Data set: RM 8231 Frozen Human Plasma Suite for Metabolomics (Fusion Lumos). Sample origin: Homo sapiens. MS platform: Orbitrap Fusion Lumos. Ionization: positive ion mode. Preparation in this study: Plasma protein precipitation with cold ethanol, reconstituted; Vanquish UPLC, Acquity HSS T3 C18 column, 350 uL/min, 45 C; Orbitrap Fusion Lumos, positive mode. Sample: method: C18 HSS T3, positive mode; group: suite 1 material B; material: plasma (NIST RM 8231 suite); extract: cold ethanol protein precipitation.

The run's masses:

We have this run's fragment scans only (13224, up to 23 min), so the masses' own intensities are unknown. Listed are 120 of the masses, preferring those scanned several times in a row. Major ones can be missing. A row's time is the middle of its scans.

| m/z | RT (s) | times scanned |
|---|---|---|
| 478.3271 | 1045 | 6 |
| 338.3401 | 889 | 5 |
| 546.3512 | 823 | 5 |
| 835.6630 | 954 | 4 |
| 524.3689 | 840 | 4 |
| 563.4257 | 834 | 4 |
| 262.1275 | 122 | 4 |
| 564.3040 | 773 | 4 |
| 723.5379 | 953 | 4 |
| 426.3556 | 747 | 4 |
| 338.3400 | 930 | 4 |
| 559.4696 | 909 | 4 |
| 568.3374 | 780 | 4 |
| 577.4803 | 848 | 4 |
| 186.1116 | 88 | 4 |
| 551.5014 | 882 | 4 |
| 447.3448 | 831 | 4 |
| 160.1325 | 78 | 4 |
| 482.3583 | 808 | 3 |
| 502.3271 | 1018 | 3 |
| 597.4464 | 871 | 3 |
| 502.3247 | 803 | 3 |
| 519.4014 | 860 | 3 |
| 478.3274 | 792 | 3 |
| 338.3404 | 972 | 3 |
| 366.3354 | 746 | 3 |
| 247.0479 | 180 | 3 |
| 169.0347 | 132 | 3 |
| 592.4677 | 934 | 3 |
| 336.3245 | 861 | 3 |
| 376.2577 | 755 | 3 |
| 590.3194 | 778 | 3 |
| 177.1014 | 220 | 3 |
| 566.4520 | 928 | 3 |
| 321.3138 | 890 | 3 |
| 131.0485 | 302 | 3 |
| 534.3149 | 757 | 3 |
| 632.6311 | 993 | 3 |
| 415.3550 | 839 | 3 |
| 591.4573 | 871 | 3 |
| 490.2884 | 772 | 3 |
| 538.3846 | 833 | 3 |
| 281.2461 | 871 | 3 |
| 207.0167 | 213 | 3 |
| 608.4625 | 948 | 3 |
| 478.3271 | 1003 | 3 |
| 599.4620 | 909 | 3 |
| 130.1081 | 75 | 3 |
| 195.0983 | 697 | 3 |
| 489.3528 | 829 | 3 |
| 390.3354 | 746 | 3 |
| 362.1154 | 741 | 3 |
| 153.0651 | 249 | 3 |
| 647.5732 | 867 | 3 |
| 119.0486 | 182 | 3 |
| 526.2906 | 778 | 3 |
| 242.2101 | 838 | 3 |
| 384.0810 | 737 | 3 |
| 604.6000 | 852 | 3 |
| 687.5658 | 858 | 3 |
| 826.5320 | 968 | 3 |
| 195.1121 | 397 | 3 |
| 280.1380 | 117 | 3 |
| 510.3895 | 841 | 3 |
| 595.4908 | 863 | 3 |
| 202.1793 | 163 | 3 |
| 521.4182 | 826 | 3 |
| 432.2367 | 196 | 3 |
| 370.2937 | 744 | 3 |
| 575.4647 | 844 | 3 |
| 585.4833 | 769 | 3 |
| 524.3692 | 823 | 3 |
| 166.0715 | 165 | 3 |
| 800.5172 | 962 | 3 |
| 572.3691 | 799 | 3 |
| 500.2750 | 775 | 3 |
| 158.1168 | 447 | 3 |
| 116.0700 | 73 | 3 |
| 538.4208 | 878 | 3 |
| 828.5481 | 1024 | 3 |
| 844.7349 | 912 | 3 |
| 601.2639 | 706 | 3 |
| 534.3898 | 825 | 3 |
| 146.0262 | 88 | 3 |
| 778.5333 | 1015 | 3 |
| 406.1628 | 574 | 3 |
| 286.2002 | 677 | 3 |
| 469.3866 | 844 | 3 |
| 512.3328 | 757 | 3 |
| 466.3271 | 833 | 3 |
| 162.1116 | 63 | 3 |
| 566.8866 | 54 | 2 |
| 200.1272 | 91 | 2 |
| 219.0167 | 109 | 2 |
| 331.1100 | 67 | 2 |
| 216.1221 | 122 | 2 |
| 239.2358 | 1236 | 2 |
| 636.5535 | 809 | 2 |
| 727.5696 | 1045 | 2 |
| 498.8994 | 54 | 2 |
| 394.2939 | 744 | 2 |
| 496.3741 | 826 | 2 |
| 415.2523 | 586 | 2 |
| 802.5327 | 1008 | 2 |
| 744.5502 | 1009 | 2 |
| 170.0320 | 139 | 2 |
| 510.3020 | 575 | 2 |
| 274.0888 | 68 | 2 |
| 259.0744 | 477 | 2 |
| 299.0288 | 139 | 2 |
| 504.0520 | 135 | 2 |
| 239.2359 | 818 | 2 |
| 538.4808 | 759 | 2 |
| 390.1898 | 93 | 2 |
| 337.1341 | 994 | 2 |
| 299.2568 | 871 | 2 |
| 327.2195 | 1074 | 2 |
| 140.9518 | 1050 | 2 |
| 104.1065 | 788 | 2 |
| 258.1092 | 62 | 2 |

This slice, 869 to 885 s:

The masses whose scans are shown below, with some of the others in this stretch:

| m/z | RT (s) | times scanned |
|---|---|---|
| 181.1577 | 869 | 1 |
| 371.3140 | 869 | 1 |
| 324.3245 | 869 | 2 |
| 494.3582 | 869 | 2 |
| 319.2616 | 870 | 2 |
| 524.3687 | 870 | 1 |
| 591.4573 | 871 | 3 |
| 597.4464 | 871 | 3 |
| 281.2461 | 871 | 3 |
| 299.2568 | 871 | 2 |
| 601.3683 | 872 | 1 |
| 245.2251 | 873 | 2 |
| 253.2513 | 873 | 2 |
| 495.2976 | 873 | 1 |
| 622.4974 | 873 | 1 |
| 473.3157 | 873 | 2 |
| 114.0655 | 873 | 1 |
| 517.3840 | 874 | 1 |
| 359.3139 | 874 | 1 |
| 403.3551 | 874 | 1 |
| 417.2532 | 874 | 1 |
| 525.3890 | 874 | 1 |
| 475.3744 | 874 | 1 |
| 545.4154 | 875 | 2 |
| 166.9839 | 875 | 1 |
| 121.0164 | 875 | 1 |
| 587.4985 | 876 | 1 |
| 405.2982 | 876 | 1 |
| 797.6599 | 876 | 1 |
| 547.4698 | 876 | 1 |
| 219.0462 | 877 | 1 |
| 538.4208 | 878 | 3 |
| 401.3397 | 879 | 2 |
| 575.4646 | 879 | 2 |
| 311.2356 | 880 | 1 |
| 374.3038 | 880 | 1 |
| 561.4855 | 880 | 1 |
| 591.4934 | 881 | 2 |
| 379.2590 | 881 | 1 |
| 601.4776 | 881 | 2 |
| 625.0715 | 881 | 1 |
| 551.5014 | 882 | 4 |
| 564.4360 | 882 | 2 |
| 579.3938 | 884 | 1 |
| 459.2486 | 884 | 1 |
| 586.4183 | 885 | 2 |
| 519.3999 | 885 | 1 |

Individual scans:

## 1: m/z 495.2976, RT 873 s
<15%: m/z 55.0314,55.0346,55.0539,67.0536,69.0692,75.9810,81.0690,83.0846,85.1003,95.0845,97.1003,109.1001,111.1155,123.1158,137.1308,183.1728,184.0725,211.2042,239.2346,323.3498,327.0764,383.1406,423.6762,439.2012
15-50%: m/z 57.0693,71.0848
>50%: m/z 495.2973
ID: C29H45NaO3P+; most likely C29H45O3P as [M+Na]+. No structure assigned. (p = 0.88). Likely class: Benzene and substituted derivatives. This ion alone may not settle the call.
Annotated peaks:
m/z 55.0539 C4H7+
m/z 57.0693 C4H9+
m/z 67.0536 C5H7+
m/z 69.0692 C5H9+
m/z 71.0848 C5H11+
m/z 81.0690 C6H9+
m/z 83.0846 C6H11+
m/z 85.1003 C6H13+
m/z 95.0845 C7H11+
m/z 97.1003 C7H13+
m/z 109.1001 C8H13+
m/z 111.1155 C8H15+
m/z 123.1158 C9H15+
m/z 137.1308 C10H17+
m/z 495.2973 C29H45NaO3P+ (precursor)

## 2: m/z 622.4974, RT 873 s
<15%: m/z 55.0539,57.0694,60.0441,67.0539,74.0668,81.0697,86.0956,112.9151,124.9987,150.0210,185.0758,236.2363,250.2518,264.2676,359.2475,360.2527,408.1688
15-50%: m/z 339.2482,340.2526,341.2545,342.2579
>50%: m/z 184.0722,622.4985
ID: Low-mass fragments fit 86.0956 C5H12N+, 67.0539 C5H7+, 60.0441 C2H6NO+.

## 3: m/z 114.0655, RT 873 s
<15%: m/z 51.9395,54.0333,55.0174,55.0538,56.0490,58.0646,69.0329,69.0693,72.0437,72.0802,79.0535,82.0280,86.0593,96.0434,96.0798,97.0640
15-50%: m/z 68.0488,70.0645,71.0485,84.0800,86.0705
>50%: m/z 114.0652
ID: C4H8N3O+; most likely C4H7N3O as [M+H]+. No structure assigned.

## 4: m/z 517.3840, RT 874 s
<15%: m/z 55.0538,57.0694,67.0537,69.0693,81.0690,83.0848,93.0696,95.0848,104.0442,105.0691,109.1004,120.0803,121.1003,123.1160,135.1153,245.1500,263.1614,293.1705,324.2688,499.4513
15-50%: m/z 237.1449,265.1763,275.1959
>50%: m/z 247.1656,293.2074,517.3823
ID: Best ion formula, uncertain: C30H54NaO5+. This ion alone may not settle the call. (p = 0.56).
Annotated peaks:
m/z 55.0538 C4H7+
m/z 57.0694 C4H9+
m/z 67.0537 C5H7+
m/z 69.0693 C5H9+
m/z 81.0690 C6H9+
m/z 83.0848 C6H11+
m/z 93.0696 C7H9+
m/z 95.0848 C7H11+
m/z 105.0691 C8H9+
m/z 109.1004 C8H13+
m/z 121.1003 C9H13+
m/z 123.1160 C9H15+
m/z 135.1153 C10H15+
m/z 237.1449 C12H22NaO3+
m/z 245.1500 C14H22NaO2+
m/z 247.1656 C14H24NaO2+
m/z 263.1614 C16H23O3+
m/z 265.1763 C14H26NaO3+
m/z 275.1959 C16H28NaO2+
m/z 293.1705 C15H26NaO4+
m/z 293.2074 C16H30NaO3+
m/z 517.3823 C30H54NaO5+ (precursor)

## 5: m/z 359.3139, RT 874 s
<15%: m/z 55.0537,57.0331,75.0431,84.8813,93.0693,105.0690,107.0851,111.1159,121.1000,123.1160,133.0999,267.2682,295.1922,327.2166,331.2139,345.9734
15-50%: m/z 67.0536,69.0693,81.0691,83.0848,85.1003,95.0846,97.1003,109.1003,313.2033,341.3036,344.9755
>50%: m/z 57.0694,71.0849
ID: [M+H]+ of MG 18:0, C21H42O4; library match, given at the level the spectrum supports. Class: monoacylglycerol.
Annotated peaks:
m/z 55.0537 C4H7+
m/z 57.0331 C3H5O+
m/z 57.0694 C4H9+
m/z 67.0536 C5H7+
m/z 69.0693 C5H9+
m/z 71.0849 C5H11+
m/z 75.0431 C3H7O2+
m/z 81.0691 C6H9+
m/z 83.0848 C6H11+
m/z 85.1003 C6H13+
m/z 93.0693 C7H9+
m/z 95.0846 C7H11+
m/z 97.1003 C7H13+
m/z 107.0851 C8H11+
m/z 109.1003 C8H13+
m/z 111.1159 C8H15+
m/z 121.1000 C9H13+
m/z 123.1160 C9H15+
m/z 341.3036 C21H41O3+ (H2O lost)

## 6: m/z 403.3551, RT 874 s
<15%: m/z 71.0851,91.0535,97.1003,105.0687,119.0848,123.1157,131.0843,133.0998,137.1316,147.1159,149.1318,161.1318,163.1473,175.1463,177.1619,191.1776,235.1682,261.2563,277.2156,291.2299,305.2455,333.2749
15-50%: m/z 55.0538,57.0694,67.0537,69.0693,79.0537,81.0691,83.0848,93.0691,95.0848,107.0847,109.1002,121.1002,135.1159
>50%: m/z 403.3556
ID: The ion is C27H47O2+. (p = 1.00).
Annotated peaks:
m/z 55.0538 C4H7+
m/z 57.0694 C4H9+
m/z 67.0537 C5H7+
m/z 69.0693 C5H9+
m/z 71.0851 C5H11+
m/z 79.0537 C6H7+
m/z 81.0691 C6H9+
m/z 83.0848 C6H11+
m/z 91.0535 C7H7+
m/z 93.0691 C7H9+
m/z 95.0848 C7H11+
m/z 97.1003 C7H13+
m/z 105.0687 C8H9+
m/z 107.0847 C8H11+
m/z 109.1002 C8H13+
m/z 119.0848 C9H11+
m/z 121.1002 C9H13+
m/z 123.1157 C9H15+
m/z 131.0843 C10H11+
m/z 133.0998 C10H13+
m/z 135.1159 C10H15+
m/z 137.1316 C10H17+
m/z 147.1159 C11H15+
m/z 149.1318 C11H17+
m/z 161.1318 C12H17+
m/z 163.1473 C12H19+
m/z 175.1463 C13H19+
m/z 177.1619 C13H21+
m/z 191.1776 C14H23+
m/z 235.1682 C15H23O2+
m/z 261.2563 C19H33+
m/z 291.2299 C19H31O2+
m/z 305.2455 C20H33O2+ (C7H14 lost)
m/z 403.3556 C27H47O2+ (precursor)

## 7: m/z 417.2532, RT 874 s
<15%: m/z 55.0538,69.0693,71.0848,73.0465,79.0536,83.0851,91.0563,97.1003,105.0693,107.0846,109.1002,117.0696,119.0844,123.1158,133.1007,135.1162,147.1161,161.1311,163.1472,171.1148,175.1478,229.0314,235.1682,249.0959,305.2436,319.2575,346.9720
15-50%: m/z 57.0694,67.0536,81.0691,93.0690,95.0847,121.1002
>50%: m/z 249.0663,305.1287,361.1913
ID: C25H38O3P+; most likely C25H37O3P as [M+H]+. No structure assigned. (p = 0.82). Likely class: Benzene and substituted derivatives.
Ranked candidates for C25H37O3P [M+H]+:
CC(C)(C)c1ccc(OP(C)(=O)Oc2ccc(C(C)(C)C)cc2C(C)(C)C)cc1 (in silico) (8%)
Cc1ccc(OP(O)Oc2ccc(C(C)(C)C)cc2C(C)(C)C)c(C(C)(C)C)c1 (5%)
Cc1cc(C(C)(C)C)ccc1OP(O)Oc1ccc(C(C)(C)C)cc1C(C)(C)C (4%)
none of these (83%)
Annotated peaks:
m/z 55.0538 C4H7+
m/z 57.0694 C4H9+
m/z 67.0536 C5H7+
m/z 69.0693 C5H9+
m/z 71.0848 C5H11+
m/z 79.0536 C6H7+
m/z 81.0691 C6H9+
m/z 83.0851 C6H11+
m/z 93.0690 C7H9+
m/z 95.0847 C7H11+
m/z 97.1003 C7H13+
m/z 105.0693 C8H9+
m/z 107.0846 C8H11+
m/z 109.1002 C8H13+
m/z 119.0844 C9H11+
m/z 121.1002 C9H13+
m/z 133.1007 C10H13+
m/z 135.1162 C10H15+
m/z 147.1161 C11H15+
m/z 161.1311 C12H17+
m/z 163.1472 C12H19+
m/z 171.1148 C13H15+
m/z 249.0663 C13H14O3P+
m/z 305.1287 C17H22O3P+

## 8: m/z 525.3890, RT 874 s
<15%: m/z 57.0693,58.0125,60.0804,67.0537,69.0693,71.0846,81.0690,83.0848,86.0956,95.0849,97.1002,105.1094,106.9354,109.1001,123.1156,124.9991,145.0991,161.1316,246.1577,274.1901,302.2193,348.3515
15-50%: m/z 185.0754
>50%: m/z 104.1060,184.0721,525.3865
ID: Low-mass fragments fit 161.1316 C12H17+, 109.1001 C8H13+, 104.1060 C5H14NO+, 95.0849 C7H11+, 86.0956 C5H12N+, 83.0848 C6H11+, 81.0690 C6H9+, 71.0846 C5H11+, 69.0693 C5H9+, 67.0537 C5H7+, 57.0693 C4H9+.

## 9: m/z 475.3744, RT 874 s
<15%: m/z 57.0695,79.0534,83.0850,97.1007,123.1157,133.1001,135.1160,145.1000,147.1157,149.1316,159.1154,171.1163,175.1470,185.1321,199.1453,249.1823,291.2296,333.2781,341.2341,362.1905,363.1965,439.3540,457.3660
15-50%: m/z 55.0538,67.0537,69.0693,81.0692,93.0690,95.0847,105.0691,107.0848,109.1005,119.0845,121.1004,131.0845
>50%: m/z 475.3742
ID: The ion is C30H51O4+. (p = 0.99).
Annotated peaks:
m/z 55.0538 C4H7+
m/z 57.0695 C4H9+
m/z 67.0537 C5H7+
m/z 69.0693 C5H9+
m/z 79.0534 C6H7+
m/z 81.0692 C6H9+
m/z 83.0850 C6H11+
m/z 93.0690 C7H9+
m/z 95.0847 C7H11+
m/z 97.1007 C7H13+
m/z 105.0691 C8H9+
m/z 107.0848 C8H11+
m/z 109.1005 C8H13+
m/z 119.0845 C9H11+
m/z 121.1004 C9H13+
m/z 123.1157 C9H15+
m/z 131.0845 C10H11+
m/z 133.1001 C10H13+
m/z 135.1160 C10H15+
m/z 145.1000 C11H13+
m/z 147.1157 C11H15+
m/z 149.1316 C11H17+
m/z 159.1154 C12H15+
m/z 171.1163 C13H15+
m/z 175.1470 C13H19+
m/z 249.1823 C16H25O2+
m/z 291.2296 C19H31O2+
m/z 439.3540 C30H47O2+ (2 H2O lost)
m/z 475.3742 C30H51O4+ (precursor)

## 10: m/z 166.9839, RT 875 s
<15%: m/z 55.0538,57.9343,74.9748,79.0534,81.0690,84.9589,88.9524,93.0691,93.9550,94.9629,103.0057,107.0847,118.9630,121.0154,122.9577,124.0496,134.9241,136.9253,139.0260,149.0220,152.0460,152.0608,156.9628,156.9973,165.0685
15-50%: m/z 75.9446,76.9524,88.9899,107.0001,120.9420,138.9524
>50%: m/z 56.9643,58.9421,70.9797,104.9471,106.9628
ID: Likely inorganic or metal-containing ion. (p = 0.80)

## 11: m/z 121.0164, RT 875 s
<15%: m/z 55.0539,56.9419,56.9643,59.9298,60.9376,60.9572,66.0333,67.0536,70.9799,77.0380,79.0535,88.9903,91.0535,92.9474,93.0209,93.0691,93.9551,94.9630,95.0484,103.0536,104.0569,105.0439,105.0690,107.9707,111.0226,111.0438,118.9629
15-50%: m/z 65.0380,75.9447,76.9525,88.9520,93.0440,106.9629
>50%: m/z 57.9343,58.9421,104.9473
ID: Likely inorganic or metal-containing ion. (p = 0.80)

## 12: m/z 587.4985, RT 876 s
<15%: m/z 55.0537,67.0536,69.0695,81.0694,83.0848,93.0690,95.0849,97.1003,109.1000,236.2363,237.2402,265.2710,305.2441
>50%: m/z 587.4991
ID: Low-mass fragments fit 109.1000 C8H13+, 97.1003 C7H13+, 95.0849 C7H11+, 93.0690 C7H9+, 83.0848 C6H11+, 81.0694 C6H9+, 69.0695 C5H9+, 67.0536 C5H7+, 55.0537 C4H7+.

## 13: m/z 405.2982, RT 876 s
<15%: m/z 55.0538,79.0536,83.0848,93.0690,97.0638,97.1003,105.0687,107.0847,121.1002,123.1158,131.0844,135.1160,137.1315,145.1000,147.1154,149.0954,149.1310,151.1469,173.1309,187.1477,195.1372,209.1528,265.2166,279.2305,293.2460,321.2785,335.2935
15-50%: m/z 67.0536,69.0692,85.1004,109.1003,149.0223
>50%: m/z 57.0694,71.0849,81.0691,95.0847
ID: C25H41O4+; most likely C25H40O4 as [M+H]+. No structure assigned. (p = 0.75). Likely class: Benzene and substituted derivatives. A better scan would help confirm this.
Annotated peaks:
m/z 55.0538 C4H7+
m/z 57.0694 C4H9+
m/z 67.0536 C5H7+
m/z 69.0692 C5H9+
m/z 71.0849 C5H11+
m/z 81.0691 C6H9+
m/z 83.0848 C6H11+
m/z 85.1004 C6H13+
m/z 93.0690 C7H9+
m/z 95.0847 C7H11+
m/z 97.1003 C7H13+
m/z 107.0847 C8H11+
m/z 109.1003 C8H13+
m/z 121.1002 C9H13+
m/z 123.1158 C9H15+
m/z 135.1160 C10H15+
m/z 137.1315 C10H17+
m/z 145.1000 C11H13+
m/z 147.1154 C11H15+
m/z 149.0223 C8H5O3+
m/z 149.1310 C11H17+
m/z 151.1469 C11H19+
m/z 195.1372 C12H19O2+
m/z 209.1528 C13H21O2+
m/z 279.2305 C18H31O2+
m/z 293.2460 C19H33O2+

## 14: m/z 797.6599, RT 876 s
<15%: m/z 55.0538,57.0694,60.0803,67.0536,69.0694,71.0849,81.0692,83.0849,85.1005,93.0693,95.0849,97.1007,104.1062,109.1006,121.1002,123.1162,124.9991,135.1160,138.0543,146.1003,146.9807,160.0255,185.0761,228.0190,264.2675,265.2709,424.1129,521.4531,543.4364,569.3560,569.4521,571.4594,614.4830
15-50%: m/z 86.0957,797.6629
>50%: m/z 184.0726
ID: Low-mass fragments fit 109.1006 C8H13+, 104.1062 C5H14NO+, 95.0849 C7H11+, 86.0957 C5H12N+, 83.0849 C6H11+, 81.0692 C6H9+, 71.0849 C5H11+, 69.0694 C5H9+, 67.0536 C5H7+, 57.0694 C4H9+, 55.0538 C4H7+.

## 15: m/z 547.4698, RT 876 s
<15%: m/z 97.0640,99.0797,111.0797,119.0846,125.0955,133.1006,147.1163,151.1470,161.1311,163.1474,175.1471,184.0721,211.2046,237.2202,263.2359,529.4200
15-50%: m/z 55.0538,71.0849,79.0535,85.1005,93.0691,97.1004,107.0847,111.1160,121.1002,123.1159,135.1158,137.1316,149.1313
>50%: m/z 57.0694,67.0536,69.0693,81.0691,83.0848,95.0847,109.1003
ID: C35H63O4+; most likely C35H64O5 as [M+H-H2O]+. No structure assigned. (p = 0.94). Likely class: Glycerolipids.
Annotated peaks:
m/z 55.0538 C4H7+
m/z 57.0694 C4H9+
m/z 67.0536 C5H7+
m/z 69.0693 C5H9+
m/z 71.0849 C5H11+
m/z 79.0535 C6H7+
m/z 81.0691 C6H9+
m/z 83.0848 C6H11+
m/z 85.1005 C6H13+
m/z 93.0691 C7H9+
m/z 95.0847 C7H11+
m/z 97.0640 C6H9O+
m/z 97.1004 C7H13+
m/z 99.0797 C6H11O+
m/z 107.0847 C8H11+
m/z 109.1003 C8H13+
m/z 111.0797 C7H11O+
m/z 111.1160 C8H15+
m/z 119.0846 C9H11+
m/z 121.1002 C9H13+
m/z 123.1159 C9H15+
m/z 125.0955 C8H13O+
m/z 133.1006 C10H13+
m/z 135.1158 C10H15+
m/z 137.1316 C10H17+
m/z 147.1163 C11H15+
m/z 149.1313 C11H17+
m/z 151.1470 C11H19+
m/z 161.1311 C12H17+
m/z 163.1474 C12H19+
m/z 175.1471 C13H19+
m/z 211.2046 C14H27O+
m/z 237.2202 C16H29O+
m/z 263.2359 C18H31O+

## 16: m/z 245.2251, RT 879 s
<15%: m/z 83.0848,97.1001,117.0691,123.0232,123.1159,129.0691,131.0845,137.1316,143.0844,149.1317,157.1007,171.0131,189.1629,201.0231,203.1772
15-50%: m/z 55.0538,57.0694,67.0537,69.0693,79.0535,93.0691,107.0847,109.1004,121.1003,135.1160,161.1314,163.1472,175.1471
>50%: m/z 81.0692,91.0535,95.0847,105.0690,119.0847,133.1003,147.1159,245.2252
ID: The ion is C18H29+. (p = 1.00).
Annotated peaks:
m/z 55.0538 C4H7+
m/z 57.0694 C4H9+
m/z 67.0537 C5H7+
m/z 69.0693 C5H9+
m/z 79.0535 C6H7+
m/z 81.0692 C6H9+
m/z 83.0848 C6H11+
m/z 91.0535 C7H7+
m/z 93.0691 C7H9+
m/z 95.0847 C7H11+
m/z 97.1001 C7H13+
m/z 105.0690 C8H9+
m/z 107.0847 C8H11+
m/z 109.1004 C8H13+
m/z 117.0691 C9H9+
m/z 119.0847 C9H11+
m/z 121.1003 C9H13+
m/z 123.1159 C9H15+
m/z 131.0845 C10H11+
m/z 133.1003 C10H13+
m/z 135.1160 C10H15+
m/z 137.1316 C10H17+
m/z 147.1159 C11H15+ (C7H14 lost)
m/z 149.1317 C11H17+ (C7H12 lost)
m/z 161.1314 C12H17+ (C6H12 lost)
m/z 163.1472 C12H19+ (C6H10 lost)
m/z 175.1471 C13H19+ (C5H10 lost)
m/z 189.1629 C14H21+ (C4H8 lost)
m/z 203.1772 C15H23+ (C3H6 lost)
m/z 245.2252 C18H29+ (precursor)

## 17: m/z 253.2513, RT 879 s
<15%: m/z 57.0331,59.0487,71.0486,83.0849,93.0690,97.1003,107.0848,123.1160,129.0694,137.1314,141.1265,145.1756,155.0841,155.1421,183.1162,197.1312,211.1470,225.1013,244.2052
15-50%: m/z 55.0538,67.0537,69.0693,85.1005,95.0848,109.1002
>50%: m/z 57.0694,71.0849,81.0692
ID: Level 3: related to the [M+H-H2O]+ ion of stearic acid, CCCCCCCCCCCCCCCCCC(=O)O, with -CH2 (-14.0157 Da). Ion formula C17H33O+. The link is tentative.
Annotated peaks:
m/z 55.0538 C4H7+
m/z 57.0331 C3H5O+
m/z 57.0694 C4H9+
m/z 67.0537 C5H7+
m/z 69.0693 C5H9+
m/z 71.0486 C4H7O+
m/z 71.0849 C5H11+
m/z 81.0692 C6H9+
m/z 83.0849 C6H11+
m/z 85.1005 C6H13+
m/z 93.0690 C7H9+
m/z 95.0848 C7H11+
m/z 97.1003 C7H13+
m/z 109.1002 C8H13+
m/z 123.1160 C9H15+
m/z 137.1314 C10H17+

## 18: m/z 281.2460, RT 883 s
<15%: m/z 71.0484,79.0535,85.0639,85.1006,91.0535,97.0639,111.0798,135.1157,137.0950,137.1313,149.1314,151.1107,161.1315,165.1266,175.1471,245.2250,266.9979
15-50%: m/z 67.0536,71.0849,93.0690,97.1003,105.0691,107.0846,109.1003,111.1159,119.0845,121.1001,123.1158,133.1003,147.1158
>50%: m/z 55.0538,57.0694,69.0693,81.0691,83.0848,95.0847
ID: C18H32O2, seen as [M+H]+: FA 18:2. Belongs to fatty acid.
Annotated peaks:
m/z 55.0538 C4H7+
m/z 57.0694 C4H9+
m/z 67.0536 C5H7+
m/z 69.0693 C5H9+
m/z 71.0849 C5H11+
m/z 79.0535 C6H7+
m/z 81.0691 C6H9+
m/z 83.0848 C6H11+
m/z 85.0639 C5H9O+
m/z 85.1006 C6H13+
m/z 91.0535 C7H7+
m/z 93.0690 C7H9+
m/z 95.0847 C7H11+
m/z 97.0639 C6H9O+
m/z 97.1003 C7H13+
m/z 105.0691 C8H9+
m/z 107.0846 C8H11+
m/z 109.1003 C8H13+
m/z 111.1159 C8H15+
m/z 119.0845 C9H11+
m/z 121.1001 C9H13+
m/z 123.1158 C9H15+
m/z 133.1003 C10H13+
m/z 135.1157 C10H15+
m/z 137.1313 C10H17+
m/z 147.1158 C11H15+
m/z 149.1314 C11H17+
m/z 151.1107 C10H15O+
m/z 165.1266 C11H17O+
m/z 245.2250 C18H29+ (2 H2O lost)

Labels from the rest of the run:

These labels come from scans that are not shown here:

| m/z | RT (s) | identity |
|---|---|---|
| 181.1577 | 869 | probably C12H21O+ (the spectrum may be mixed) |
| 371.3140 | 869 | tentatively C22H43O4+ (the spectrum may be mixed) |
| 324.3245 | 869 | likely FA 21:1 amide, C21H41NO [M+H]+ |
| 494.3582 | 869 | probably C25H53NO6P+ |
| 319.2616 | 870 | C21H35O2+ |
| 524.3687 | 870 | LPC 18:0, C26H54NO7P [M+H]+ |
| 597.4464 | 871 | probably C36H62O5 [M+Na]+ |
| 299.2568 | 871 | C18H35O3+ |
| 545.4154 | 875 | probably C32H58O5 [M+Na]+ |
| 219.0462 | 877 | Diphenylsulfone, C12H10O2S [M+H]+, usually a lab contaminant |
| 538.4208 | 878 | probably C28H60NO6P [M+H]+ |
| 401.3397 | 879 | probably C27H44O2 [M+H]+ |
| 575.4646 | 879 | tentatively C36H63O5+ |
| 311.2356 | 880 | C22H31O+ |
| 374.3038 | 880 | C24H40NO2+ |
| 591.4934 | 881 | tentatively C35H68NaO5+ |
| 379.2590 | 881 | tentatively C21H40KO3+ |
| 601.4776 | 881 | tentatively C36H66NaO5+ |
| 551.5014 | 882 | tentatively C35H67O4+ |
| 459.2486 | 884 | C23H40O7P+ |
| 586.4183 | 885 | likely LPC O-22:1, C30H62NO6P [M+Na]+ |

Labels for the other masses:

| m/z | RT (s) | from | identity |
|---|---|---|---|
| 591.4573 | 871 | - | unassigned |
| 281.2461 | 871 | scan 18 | putatively FA 18:2, C18H32O2 [M+H]+ |
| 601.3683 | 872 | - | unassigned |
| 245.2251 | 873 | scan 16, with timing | probably [M+H-2H2O]+ of the molecule that gives 281.2461 (putatively FA 18:2) |
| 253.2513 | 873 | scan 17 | C17H33O+ |
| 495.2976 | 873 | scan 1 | probably C29H45O3P [M+Na]+ |
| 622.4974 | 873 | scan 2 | unassigned |
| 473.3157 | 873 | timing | probably [M+H]+ of the molecule that gives 495.2976 (C29H45O3P) |
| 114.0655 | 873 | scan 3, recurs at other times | probably C4H7N3O [M+H]+ (perhaps background, or a peak's tail) |
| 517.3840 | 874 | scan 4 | tentatively C30H54NaO5+ |
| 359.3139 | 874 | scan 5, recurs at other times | putatively MG 18:0, C21H42O4 [M+H]+ (perhaps background, or a peak's tail) |
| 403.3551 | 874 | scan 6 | C27H47O2+ |
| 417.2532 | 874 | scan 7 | probably C25H37O3P [M+H]+ |
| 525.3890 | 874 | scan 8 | unassigned |
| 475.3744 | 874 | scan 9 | C30H51O4+ |
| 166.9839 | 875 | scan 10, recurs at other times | probably an inorganic or metal-containing ion (perhaps background, or a peak's tail) |
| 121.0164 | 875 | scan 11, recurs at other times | probably an inorganic or metal-containing ion (perhaps background, or a peak's tail) |
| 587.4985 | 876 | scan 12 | unassigned |
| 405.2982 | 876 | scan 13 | probably C25H40O4 [M+H]+ |
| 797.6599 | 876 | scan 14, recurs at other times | unassigned (perhaps background, or a peak's tail) |
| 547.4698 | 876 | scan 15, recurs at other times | probably C35H64O5 [M+H-H2O]+ (perhaps background, or a peak's tail) |
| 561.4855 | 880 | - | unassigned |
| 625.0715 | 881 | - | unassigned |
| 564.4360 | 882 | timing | probably [M+H]+ of the molecule that gives 586.4183 (likely LPC O-22:1) |
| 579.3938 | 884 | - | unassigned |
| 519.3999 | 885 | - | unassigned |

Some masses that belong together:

- At 871 s, 2 masses probably come from one molecule, putatively FA 18:2 (C18H32O2): 281.2461 [M+H]+ and 245.2251 [M+H-2H2O]+.
- At 873 s, 2 masses probably come from one molecule, C29H45O3P: 495.2976 [M+Na]+ and 473.3157 [M+H]+.
- At 885 s, 2 masses probably come from one molecule, likely LPC O-22:1 (C30H62NO6P): 586.4183 [M+Na]+ and 564.4360 [M+H]+.